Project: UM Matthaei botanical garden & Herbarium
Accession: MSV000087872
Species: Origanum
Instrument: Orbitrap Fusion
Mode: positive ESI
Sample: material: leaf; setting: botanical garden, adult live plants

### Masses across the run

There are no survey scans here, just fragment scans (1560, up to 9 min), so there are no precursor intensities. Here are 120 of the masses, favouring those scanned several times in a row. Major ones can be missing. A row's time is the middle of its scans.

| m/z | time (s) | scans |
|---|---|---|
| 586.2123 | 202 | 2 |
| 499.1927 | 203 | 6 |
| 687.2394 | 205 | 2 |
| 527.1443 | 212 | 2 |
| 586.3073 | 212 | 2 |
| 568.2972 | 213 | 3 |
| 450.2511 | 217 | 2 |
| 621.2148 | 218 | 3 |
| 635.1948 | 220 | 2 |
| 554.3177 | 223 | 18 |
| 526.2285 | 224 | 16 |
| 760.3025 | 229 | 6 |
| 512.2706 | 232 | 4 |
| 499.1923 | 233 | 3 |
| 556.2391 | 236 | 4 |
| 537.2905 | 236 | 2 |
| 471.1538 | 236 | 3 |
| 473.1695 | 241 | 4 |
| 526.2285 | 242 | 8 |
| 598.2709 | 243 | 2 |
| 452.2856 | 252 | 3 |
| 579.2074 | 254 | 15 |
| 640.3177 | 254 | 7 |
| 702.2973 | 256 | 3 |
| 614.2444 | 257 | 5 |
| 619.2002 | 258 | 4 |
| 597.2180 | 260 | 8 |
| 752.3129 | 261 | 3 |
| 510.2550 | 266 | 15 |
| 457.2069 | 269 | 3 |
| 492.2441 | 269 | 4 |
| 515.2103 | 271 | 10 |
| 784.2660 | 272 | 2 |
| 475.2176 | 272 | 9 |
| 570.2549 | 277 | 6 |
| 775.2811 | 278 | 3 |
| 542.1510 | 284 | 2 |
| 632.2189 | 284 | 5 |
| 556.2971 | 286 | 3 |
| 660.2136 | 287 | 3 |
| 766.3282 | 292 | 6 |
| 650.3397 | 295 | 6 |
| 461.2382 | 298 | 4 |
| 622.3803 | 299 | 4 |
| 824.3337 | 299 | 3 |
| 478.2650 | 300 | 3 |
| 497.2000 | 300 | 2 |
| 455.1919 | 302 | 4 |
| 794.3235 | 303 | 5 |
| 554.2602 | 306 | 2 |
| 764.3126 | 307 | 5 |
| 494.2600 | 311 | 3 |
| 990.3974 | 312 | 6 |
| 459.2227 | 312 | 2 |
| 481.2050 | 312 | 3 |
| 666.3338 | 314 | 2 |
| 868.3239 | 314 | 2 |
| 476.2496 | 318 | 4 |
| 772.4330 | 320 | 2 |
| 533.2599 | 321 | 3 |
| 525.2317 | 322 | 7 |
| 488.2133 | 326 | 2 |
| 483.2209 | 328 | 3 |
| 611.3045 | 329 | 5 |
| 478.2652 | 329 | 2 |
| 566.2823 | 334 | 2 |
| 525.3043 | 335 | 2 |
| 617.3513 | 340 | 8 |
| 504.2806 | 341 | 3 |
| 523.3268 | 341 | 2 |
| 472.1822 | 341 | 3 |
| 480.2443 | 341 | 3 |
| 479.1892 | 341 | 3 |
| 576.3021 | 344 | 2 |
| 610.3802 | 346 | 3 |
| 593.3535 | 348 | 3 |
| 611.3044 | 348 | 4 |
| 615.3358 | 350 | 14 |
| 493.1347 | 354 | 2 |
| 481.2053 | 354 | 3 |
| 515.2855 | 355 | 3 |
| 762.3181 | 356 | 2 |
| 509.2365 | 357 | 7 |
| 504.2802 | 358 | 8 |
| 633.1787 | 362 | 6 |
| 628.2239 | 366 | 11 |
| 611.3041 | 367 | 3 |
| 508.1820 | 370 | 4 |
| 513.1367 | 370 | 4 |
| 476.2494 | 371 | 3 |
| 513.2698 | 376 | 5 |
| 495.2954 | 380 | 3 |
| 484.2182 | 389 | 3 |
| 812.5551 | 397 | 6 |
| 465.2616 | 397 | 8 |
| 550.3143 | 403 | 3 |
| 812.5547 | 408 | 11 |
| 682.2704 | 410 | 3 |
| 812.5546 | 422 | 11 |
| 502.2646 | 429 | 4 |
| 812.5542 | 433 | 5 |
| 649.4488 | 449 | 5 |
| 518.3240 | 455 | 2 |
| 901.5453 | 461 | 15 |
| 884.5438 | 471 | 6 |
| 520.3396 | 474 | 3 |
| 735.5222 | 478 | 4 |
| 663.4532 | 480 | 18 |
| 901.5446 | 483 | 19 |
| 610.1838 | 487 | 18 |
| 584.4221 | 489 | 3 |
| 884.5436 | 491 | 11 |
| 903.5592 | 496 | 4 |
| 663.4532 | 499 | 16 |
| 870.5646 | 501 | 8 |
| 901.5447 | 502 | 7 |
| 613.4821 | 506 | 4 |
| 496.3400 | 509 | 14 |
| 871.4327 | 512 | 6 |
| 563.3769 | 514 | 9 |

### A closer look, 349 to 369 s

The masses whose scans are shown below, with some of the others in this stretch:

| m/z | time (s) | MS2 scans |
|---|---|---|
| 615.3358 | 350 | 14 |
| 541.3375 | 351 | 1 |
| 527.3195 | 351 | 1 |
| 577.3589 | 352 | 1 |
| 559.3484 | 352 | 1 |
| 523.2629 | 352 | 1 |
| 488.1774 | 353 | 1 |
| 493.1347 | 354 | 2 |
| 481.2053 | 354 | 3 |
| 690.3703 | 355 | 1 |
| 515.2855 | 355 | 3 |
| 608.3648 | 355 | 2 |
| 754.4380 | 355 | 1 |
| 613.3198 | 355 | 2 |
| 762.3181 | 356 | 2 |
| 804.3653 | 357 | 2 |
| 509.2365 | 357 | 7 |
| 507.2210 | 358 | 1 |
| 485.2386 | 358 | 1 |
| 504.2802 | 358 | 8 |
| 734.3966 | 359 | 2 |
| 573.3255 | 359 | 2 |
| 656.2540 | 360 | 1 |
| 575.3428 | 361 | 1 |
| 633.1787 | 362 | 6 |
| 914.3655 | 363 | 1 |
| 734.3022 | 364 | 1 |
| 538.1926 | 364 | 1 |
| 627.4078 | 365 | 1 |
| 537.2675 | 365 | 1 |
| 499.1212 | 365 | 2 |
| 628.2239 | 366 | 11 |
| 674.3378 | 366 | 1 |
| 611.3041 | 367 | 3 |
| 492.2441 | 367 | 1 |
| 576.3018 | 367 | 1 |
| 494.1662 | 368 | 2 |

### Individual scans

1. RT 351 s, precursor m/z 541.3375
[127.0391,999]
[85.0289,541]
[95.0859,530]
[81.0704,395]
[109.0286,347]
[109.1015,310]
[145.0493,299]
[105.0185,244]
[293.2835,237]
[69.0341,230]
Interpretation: The ion is C29H49O9+.
Peak assignments:
69.0341 C4H5O+
81.0704 C6H9+
85.0289 C4H5O2+
95.0859 C7H11+
105.0185 C3H5O4+
109.0286 C6H5O2+
109.1015 C8H13+
145.0493 C6H9O4+
293.2835 C20H37O+

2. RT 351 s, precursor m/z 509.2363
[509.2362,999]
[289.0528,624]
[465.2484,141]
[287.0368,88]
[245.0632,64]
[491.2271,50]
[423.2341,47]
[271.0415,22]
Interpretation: C24H38NaO10+; most likely C24H38O10 as [M+Na]+. No structure assigned.
Peak assignments:
245.0632 C8H14NaO7+
287.0368 C9H12NaO9+
289.0528 C9H14NaO9+
423.2341 C21H36NaO7+ (loss of C3H2O3)
465.2484 C23H38NaO8+ (loss of CO2)
491.2271 C24H36NaO9+ (loss of H2O)
509.2362 C24H38NaO10+ (precursor)

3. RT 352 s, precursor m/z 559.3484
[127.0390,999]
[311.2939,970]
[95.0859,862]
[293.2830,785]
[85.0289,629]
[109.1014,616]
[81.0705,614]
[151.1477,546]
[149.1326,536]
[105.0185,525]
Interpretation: Tentative composition C29H51O10+.
Peak assignments:
81.0705 C6H9+
85.0289 C4H5O2+
95.0859 C7H11+
105.0185 C3H5O4+
109.1014 C8H13+
149.1326 C11H17+
151.1477 C11H19+
293.2830 C20H37O+
311.2939 C20H39O2+

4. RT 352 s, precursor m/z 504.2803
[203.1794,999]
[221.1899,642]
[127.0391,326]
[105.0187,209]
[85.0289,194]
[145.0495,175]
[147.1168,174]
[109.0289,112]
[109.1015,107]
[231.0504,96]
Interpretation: Elutes with scan 2, and the two masses fit one molecule, C24H38O10, as [M+Na]+ there and [M+NH4]+ here. So this ion is probably C24H42NO10+.
Peak assignments:
85.0289 C4H5O2+
105.0187 C3H5O4+
109.0289 C6H5O2+
109.1015 C8H13+
145.0495 C6H9O4+
147.1168 C11H15+
203.1794 C15H23+
221.1899 C15H25O+
231.0504 C9H11O7+

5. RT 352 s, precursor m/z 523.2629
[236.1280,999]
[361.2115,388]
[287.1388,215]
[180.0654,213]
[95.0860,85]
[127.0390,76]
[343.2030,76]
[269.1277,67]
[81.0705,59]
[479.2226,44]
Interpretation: Neutral losses: C6H10O5 to 361.2115. Fragments with one fitting formula: 95.0860 C7H11+, 81.0705 C6H9+.

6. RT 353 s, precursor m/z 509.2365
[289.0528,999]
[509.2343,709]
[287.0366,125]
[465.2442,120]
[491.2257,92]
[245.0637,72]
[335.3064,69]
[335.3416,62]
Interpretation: C24H38NaO10+; most likely C24H38O10 as [M+Na]+. No structure assigned.
Peak assignments:
245.0637 C8H14NaO7+
287.0366 C9H12NaO9+
289.0528 C9H14NaO9+
465.2442 C23H38NaO8+ (loss of CO2)
491.2257 C24H36NaO9+ (loss of H2O)
509.2343 C24H38NaO10+ (precursor)

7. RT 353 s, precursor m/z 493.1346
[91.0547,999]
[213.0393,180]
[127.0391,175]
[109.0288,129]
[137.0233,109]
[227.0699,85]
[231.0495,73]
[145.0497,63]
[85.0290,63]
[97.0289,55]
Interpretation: The ion is C23H25O12+.
Peak assignments:
85.0290 C4H5O2+
91.0547 C7H7+
97.0289 C5H5O2+
109.0288 C6H5O2+
137.0233 C7H5O3+
145.0497 C6H9O4+
213.0393 C9H9O6+
227.0699 C14H11O3+
231.0495 C9H11O7+

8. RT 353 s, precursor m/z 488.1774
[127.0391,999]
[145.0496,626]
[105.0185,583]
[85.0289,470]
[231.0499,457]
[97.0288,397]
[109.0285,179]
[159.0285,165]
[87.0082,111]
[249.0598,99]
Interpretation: C21H30NO12+; most likely C21H26O12 as [M+NH4]+. No structure assigned.
Peak assignments:
85.0289 C4H5O2+
87.0082 C3H3O3+
97.0288 C5H5O2+
105.0185 C3H5O4+
109.0285 C6H5O2+
145.0496 C6H9O4+
159.0285 C6H7O5+
231.0499 C9H11O7+
249.0598 C9H13O8+

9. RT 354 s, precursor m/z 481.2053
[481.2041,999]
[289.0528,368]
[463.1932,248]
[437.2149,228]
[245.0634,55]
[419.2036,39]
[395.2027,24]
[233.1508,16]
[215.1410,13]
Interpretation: C22H34NaO10+; most likely C22H34O10 as [M+Na]+. No structure assigned.
Structure candidates for C22H34O10 [M+Na]+, most likely first:
CC1=CC(O)CC(C)(C)C1C=CC(C)OC1OC(COC(=O)CC(=O)O)C(O)C(O)C1O (in silico): 0.10
CC1=C(C=CC(C)O)C(C)(C)CC(OC2OC(COC(=O)CC(=O)O)C(O)C(O)C2O)C1 (in silico): 0.04
not listed: 0.86
Peak assignments:
233.1508 C13H22NaO2+
245.0634 C8H14NaO7+
289.0528 C9H14NaO9+
395.2027 C19H32NaO7+ (loss of C3H2O3)
419.2036 C21H32NaO7+ (loss of CH2O3)
437.2149 C21H34NaO8+ (loss of CO2)
463.1932 C22H32NaO9+ (loss of H2O)
481.2041 C22H34NaO10+ (precursor)

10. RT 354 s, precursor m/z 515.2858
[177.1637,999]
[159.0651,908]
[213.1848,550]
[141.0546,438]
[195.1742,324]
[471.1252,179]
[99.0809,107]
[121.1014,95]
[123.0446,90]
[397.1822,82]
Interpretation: Tentative composition C26H43O10+.
Peak assignments:
99.0809 C6H11O+
121.1014 C9H13+
123.0446 C7H7O2+
141.0546 C7H9O3+
159.0651 C7H11O4+
177.1637 C13H21+
195.1742 C13H23O+
213.1848 C13H25O2+

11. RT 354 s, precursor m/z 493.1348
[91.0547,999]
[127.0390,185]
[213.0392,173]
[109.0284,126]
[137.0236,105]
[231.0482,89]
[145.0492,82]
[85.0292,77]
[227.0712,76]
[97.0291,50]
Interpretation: Appears at about the same time as scan 8, and together they fit one molecule, C21H26O12, as [M+NH4]+ there and [M+Na]+ here. Without that clue: The ion is C23H25O12+.
Peak assignments:
85.0292 C4H5O2+
91.0547 C7H7+
97.0291 C5H5O2+
109.0284 C6H5O2+
137.0236 C7H5O3+
145.0492 C6H9O4+
213.0392 C9H9O6+
227.0712 C14H11O3+

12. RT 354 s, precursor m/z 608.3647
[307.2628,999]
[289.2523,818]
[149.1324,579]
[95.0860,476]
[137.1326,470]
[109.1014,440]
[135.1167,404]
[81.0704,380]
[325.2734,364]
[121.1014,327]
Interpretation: Tentative composition C29H54NO12+.
Peak assignments:
81.0704 C6H9+
95.0860 C7H11+
109.1014 C8H13+
121.1014 C9H13+
135.1167 C10H15+
137.1326 C10H17+
149.1324 C11H17+
289.2523 C20H33O+
307.2628 C20H35O2+
325.2734 C20H37O3+

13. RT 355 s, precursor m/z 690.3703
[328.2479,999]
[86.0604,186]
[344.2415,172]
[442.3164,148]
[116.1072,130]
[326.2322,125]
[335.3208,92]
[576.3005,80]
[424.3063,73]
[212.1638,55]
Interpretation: Fragments with one fitting formula: 116.1072 C6H14NO+, 86.0604 C4H8NO+.

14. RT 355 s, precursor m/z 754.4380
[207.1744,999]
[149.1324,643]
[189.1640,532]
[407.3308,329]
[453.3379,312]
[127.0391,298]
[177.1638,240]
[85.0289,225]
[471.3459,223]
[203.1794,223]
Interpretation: C39H64NO13+; most likely C39H60O13 as [M+NH4]+. No structure assigned. Likely class: Prenol lipids.
Peak assignments:
85.0289 C4H5O2+
149.1324 C11H17+
177.1638 C13H21+
189.1640 C14H21+
203.1794 C15H23+
207.1744 C14H23O+
407.3308 C29H43O+
453.3379 C30H45O3+
471.3459 C30H47O4+

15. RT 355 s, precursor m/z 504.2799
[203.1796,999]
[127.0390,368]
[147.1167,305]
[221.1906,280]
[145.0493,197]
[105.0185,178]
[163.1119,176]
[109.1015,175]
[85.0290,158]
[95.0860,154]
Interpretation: Comes out with scan 2, and together they fit one molecule, C24H38O10, as [M+Na]+ there and [M+NH4]+ here. The ion is then C24H42NO10+.
Peak assignments:
85.0290 C4H5O2+
95.0860 C7H11+
105.0185 C3H5O4+
109.1015 C8H13+
145.0493 C6H9O4+
147.1167 C11H15+
163.1119 C11H15O+
203.1796 C15H23+
221.1906 C15H25O+

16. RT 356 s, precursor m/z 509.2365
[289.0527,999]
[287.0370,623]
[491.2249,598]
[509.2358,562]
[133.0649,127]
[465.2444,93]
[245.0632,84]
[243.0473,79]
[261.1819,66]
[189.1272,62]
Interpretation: C24H38NaO10+; most likely C24H38O10 as [M+Na]+. No structure assigned.
Peak assignments:
133.0649 C9H9O+
189.1272 C13H17O+
243.0473 C8H12NaO7+
245.0632 C8H14NaO7+
261.1819 C15H26NaO2+
287.0370 C9H12NaO9+
289.0527 C9H14NaO9+
465.2444 C23H38NaO8+ (loss of CO2)
491.2249 C24H36NaO9+ (loss of H2O)
509.2358 C24H38NaO10+ (precursor)

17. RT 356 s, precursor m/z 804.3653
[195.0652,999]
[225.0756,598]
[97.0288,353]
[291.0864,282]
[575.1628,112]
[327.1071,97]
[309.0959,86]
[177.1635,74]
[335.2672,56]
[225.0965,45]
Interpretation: C37H58NO18+; most likely C37H54O18 as [M+NH4]+. No structure assigned.
Peak assignments:
97.0288 C5H5O2+
177.1635 C13H21+
195.0652 C10H11O4+
225.0756 C11H13O5+
225.0965 C8H17O7+
291.0864 C15H15O6+
309.0959 C15H17O7+
327.1071 C15H19O8+
575.1628 C24H31O16+

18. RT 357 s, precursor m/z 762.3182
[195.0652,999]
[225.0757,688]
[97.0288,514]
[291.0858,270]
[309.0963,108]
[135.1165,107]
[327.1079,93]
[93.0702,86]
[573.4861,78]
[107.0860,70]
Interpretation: C34H52NO18+; most likely C34H48O18 as [M+NH4]+. No structure assigned.
Peak assignments:
93.0702 C7H9+
97.0288 C5H5O2+
107.0860 C8H11+
135.1165 C10H15+
195.0652 C10H11O4+
225.0757 C11H13O5+
291.0858 C15H15O6+
309.0963 C15H17O7+
327.1079 C15H19O8+

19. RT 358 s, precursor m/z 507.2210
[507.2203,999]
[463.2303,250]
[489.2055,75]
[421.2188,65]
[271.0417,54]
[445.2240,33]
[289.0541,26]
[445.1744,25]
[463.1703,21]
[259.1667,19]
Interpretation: C24H36NaO10+; most likely C24H36O10 as [M+Na]+. No structure assigned. Likely class: Prenol lipids. This scan alone may not settle the call.
Peak assignments:
259.1667 C15H24NaO2+
271.0417 C9H12NaO8+
289.0541 C9H14NaO9+
421.2188 C21H34NaO7+ (loss of C3H2O3)
463.2303 C23H36NaO8+ (loss of CO2)
507.2203 C24H36NaO10+ (precursor)

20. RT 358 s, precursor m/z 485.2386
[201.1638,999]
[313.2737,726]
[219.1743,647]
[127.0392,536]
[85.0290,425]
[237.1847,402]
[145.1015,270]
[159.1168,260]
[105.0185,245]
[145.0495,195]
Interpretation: Comes out with scan 19, and together they fit one molecule, C24H36O10, as [M+Na]+ there and [M+H]+ here. The ion is then C24H37O10+.
Peak assignments:
85.0290 C4H5O2+
105.0185 C3H5O4+
145.0495 C6H9O4+
145.1015 C11H13+
159.1168 C12H15+
201.1638 C15H21+
219.1743 C15H23O+
237.1847 C15H25O2+

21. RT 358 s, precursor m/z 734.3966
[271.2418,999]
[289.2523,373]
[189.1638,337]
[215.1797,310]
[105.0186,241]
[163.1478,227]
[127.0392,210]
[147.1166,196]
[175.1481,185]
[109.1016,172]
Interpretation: C35H60NO15+; most likely C35H56O15 as [M+NH4]+. No structure assigned. Likely class: Prenol lipids.
Peak assignments:
105.0186 C3H5O4+
109.1016 C8H13+
147.1166 C11H15+
163.1478 C12H19+
175.1481 C13H19+
189.1638 C14H21+
215.1797 C16H23+
271.2418 C20H31+
289.2523 C20H33O+

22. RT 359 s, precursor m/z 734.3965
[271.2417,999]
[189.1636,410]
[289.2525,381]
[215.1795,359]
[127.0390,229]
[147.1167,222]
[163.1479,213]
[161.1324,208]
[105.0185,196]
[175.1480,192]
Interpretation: C35H60NO15+; most likely C35H56O15 as [M+NH4]+. No structure assigned. Likely class: Prenol lipids.
Peak assignments:
105.0185 C3H5O4+
147.1167 C11H15+
161.1324 C12H17+
163.1479 C12H19+
175.1480 C13H19+
189.1636 C14H21+
215.1795 C16H23+
271.2417 C20H31+
289.2525 C20H33O+

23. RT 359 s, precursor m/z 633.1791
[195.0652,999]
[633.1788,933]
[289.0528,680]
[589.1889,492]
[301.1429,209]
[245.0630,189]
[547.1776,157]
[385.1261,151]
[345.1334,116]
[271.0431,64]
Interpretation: C28H34NaO15+; most likely C28H34O15 as [M+Na]+. No structure assigned.
Peak assignments:
195.0652 C10H11O4+
245.0630 C8H14NaO7+
271.0431 C9H12NaO8+
289.0528 C9H14NaO9+
301.1429 C18H21O4+
345.1334 C19H21O6+
385.1261 C19H22NaO7+
547.1776 C25H32NaO12+ (loss of C3H2O3)
589.1889 C27H34NaO13+ (loss of CO2)
633.1788 C28H34NaO15+ (precursor)

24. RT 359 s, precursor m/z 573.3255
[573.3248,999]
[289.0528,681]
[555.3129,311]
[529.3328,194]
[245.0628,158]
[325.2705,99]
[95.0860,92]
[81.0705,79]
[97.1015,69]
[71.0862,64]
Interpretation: Tentative composition C29H49O11+. This scan alone may not settle the call.

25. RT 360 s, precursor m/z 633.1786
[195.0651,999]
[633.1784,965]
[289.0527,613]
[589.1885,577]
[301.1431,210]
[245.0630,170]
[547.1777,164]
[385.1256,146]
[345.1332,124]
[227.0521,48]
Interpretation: C28H34NaO15+; most likely C28H34O15 as [M+Na]+. No structure assigned.
Peak assignments:
195.0651 C10H11O4+
227.0521 C8H12NaO6+
245.0630 C8H14NaO7+
289.0527 C9H14NaO9+
301.1431 C18H21O4+
345.1332 C19H21O6+
385.1256 C19H22NaO7+
547.1777 C25H32NaO12+ (loss of C3H2O3)
589.1885 C27H34NaO13+ (loss of CO2)
633.1784 C28H34NaO15+ (precursor)

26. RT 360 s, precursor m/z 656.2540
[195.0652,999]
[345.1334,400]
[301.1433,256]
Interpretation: Candidate ion formulas, none certain: C34H44NO8P2+, score 0.24; C25H42N3O17+, score 0.10.

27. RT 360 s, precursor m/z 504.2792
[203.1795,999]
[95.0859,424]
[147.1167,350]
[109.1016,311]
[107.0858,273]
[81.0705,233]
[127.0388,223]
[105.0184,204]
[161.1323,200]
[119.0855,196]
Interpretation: Comes out with scan 2, and together they fit one molecule, C24H38O10, as [M+Na]+ there and [M+NH4]+ here. So this ion is probably C24H42NO10+.
Peak assignments:
81.0705 C6H9+
95.0859 C7H11+
105.0184 C3H5O4+
107.0858 C8H11+
109.1016 C8H13+
119.0855 C9H11+
147.1167 C11H15+
161.1323 C12H17+
203.1795 C15H23+

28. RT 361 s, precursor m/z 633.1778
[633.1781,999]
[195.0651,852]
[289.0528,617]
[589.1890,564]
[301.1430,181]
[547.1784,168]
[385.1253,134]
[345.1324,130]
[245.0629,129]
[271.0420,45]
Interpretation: C28H34NaO15+; most likely C28H34O15 as [M+Na]+. No structure assigned.
Peak assignments:
195.0651 C10H11O4+
245.0629 C8H14NaO7+
271.0420 C9H12NaO8+
289.0528 C9H14NaO9+
301.1430 C18H21O4+
385.1253 C19H22NaO7+
547.1784 C25H32NaO12+ (loss of C3H2O3)
589.1890 C27H34NaO13+ (loss of CO2)
633.1781 C28H34NaO15+ (precursor)

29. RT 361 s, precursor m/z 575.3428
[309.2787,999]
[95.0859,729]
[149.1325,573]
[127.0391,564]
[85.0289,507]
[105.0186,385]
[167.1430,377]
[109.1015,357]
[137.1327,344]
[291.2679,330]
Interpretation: C29H51O11+; most likely C29H50O11 as [M+H]+. No structure assigned. Likely class: Prenol lipids.
Peak assignments:
85.0289 C4H5O2+
95.0859 C7H11+
105.0186 C3H5O4+
109.1015 C8H13+
137.1327 C10H17+
149.1325 C11H17+
167.1430 C11H19O+
291.2679 C20H35O+
309.2787 C20H37O2+

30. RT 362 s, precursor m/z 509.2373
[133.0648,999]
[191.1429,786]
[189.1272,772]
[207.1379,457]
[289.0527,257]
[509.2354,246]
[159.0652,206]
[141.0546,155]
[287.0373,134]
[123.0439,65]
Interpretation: C26H37O10+; most likely C26H36O10 as [M+H]+. No structure assigned. This scan alone may not settle the call.
Peak assignments:
123.0439 C7H7O2+
133.0648 C9H9O+
141.0546 C7H9O3+
159.0652 C7H11O4+
189.1272 C13H17O+
191.1429 C13H19O+
207.1379 C13H19O2+
509.2354 C26H37O10+ (precursor)

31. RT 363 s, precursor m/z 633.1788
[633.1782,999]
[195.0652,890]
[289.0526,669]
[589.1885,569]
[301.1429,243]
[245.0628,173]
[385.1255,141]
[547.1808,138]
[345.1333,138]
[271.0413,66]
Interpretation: C28H34NaO15+; most likely C28H34O15 as [M+Na]+. No structure assigned.
Peak assignments:
195.0652 C10H11O4+
245.0628 C8H14NaO7+
289.0526 C9H14NaO9+
345.1333 C19H21O6+
385.1255 C19H22NaO7+
589.1885 C27H34NaO13+ (loss of CO2)
633.1782 C28H34NaO15+ (precursor)

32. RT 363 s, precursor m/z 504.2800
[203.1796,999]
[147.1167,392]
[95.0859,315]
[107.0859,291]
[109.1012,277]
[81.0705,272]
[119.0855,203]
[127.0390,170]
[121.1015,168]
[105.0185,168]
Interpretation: Appears at about the same time as scan 2, and together they fit one molecule, C24H38O10, as [M+Na]+ there and [M+NH4]+ here. That would make the ion C24H42NO10+.
Peak assignments:
81.0705 C6H9+
95.0859 C7H11+
105.0185 C3H5O4+
107.0859 C8H11+
109.1012 C8H13+
119.0855 C9H11+
121.1015 C9H13+
147.1167 C11H15+
203.1796 C15H23+

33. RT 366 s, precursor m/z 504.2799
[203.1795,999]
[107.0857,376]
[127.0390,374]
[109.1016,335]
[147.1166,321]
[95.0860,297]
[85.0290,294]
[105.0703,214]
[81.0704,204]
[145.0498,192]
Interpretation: This mass peaks at the same time as that of scan 2, and the two masses fit one molecule, C24H38O10, as [M+Na]+ there and [M+NH4]+ here. So this ion is probably C24H42NO10+.
Peak assignments:
81.0704 C6H9+
85.0290 C4H5O2+
95.0860 C7H11+
105.0703 C8H9+
107.0857 C8H11+
109.1016 C8H13+
145.0498 C6H9O4+
147.1166 C11H15+
203.1795 C15H23+

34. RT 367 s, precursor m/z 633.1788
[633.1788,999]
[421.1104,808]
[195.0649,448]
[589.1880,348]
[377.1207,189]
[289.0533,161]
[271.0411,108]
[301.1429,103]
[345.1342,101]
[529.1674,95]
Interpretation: C28H34NaO15+; most likely C28H34O15 as [M+Na]+. No structure assigned.
Structure candidates for C28H34O15 [M+Na]+, most likely first:
COc1cc(C(=O)OCC2=CCC3C=COC(OC4OC(COC(=O)CC(=O)O)C(O)C(O)C4O)C23)cc(OC)c1OC (in silico): 0.13
not listed: 0.87
Peak assignments:
195.0649 C10H11O4+
289.0533 C9H14NaO9+
345.1342 C19H21O6+
377.1207 C17H22NaO8+
421.1104 C18H22NaO10+
529.1674 C25H30NaO11+
589.1880 C27H34NaO13+ (loss of CO2)
633.1788 C28H34NaO15+ (precursor)

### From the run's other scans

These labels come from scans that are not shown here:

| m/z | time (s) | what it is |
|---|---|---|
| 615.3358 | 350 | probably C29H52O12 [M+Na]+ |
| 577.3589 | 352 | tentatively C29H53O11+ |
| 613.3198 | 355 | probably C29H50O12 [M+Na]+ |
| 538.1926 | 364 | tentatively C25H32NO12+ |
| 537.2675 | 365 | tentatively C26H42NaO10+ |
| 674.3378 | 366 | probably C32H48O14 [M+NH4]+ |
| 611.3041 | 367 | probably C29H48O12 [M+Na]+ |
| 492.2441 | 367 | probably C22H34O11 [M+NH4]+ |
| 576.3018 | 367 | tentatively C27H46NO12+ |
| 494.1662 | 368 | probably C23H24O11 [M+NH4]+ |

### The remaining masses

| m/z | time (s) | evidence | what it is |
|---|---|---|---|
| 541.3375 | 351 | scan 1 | C29H49O9+ |
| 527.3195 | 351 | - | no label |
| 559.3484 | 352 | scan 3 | tentatively C29H51O10+ |
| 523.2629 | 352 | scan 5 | no label |
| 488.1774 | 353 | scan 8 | probably C21H26O12 [M+NH4]+ |
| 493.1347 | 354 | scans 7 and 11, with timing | C23H25O12+, though it may just be [M+Na]+ of the molecule that gives 488.1774 (C21H26O12) |
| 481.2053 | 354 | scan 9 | probably C22H34O10 [M+Na]+ |
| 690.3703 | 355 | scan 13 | no label |
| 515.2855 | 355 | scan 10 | tentatively C26H43O10+ |
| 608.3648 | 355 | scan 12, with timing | probably [M+NH4]+ of the molecule that gives 613.3198 (C29H50O12) |
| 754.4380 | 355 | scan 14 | probably C39H60O13 [M+NH4]+ |
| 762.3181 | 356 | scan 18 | probably C34H48O18 [M+NH4]+ |
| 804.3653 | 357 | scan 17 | probably C37H54O18 [M+NH4]+ |
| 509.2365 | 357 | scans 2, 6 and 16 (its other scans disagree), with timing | probably [M+Na]+ of the molecule that gives 504.2802 (C24H38O10) |
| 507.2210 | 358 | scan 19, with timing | probably [M+Na]+ of the molecule that gives 485.2386 (C24H36O10) |
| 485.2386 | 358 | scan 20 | probably C24H36O10 [M+H]+ |
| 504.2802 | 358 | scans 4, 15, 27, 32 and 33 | probably C24H38O10 [M+NH4]+ |
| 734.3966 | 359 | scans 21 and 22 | probably C35H56O15 [M+NH4]+ |
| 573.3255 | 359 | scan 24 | tentatively C29H49O11+ |
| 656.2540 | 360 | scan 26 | no label |
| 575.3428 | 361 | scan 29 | probably C29H50O11 [M+H]+ |
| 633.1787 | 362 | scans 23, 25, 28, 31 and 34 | probably C28H34O15 [M+Na]+ |
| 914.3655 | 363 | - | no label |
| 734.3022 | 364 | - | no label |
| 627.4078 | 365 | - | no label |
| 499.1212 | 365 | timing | probably [M+Na]+ of the molecule that gives 494.1662 (C23H24O11) |
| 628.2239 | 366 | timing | probably [M+NH4]+ of the molecule that gives 633.1787 (C28H34O15) |

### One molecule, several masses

- At 355 s, 2 masses probably come from one molecule, C29H50O12: 613.3198 [M+Na]+ and 608.3648 [M+NH4]+.
- At 358 s, 2 masses probably come from one molecule, C24H36O10: 485.2386 [M+H]+ and 507.2210 [M+Na]+.
- At 358 s, 2 masses probably come from one molecule, C24H38O10: 504.2802 [M+NH4]+ and 509.2365 [M+Na]+.
- At 362 s, 2 masses probably come from one molecule, C28H34O15: 633.1787 [M+Na]+ and 628.2239 [M+NH4]+.
- At 368 s, 2 masses probably come from one molecule, C23H24O11: 494.1662 [M+NH4]+ and 499.1212 [M+Na]+.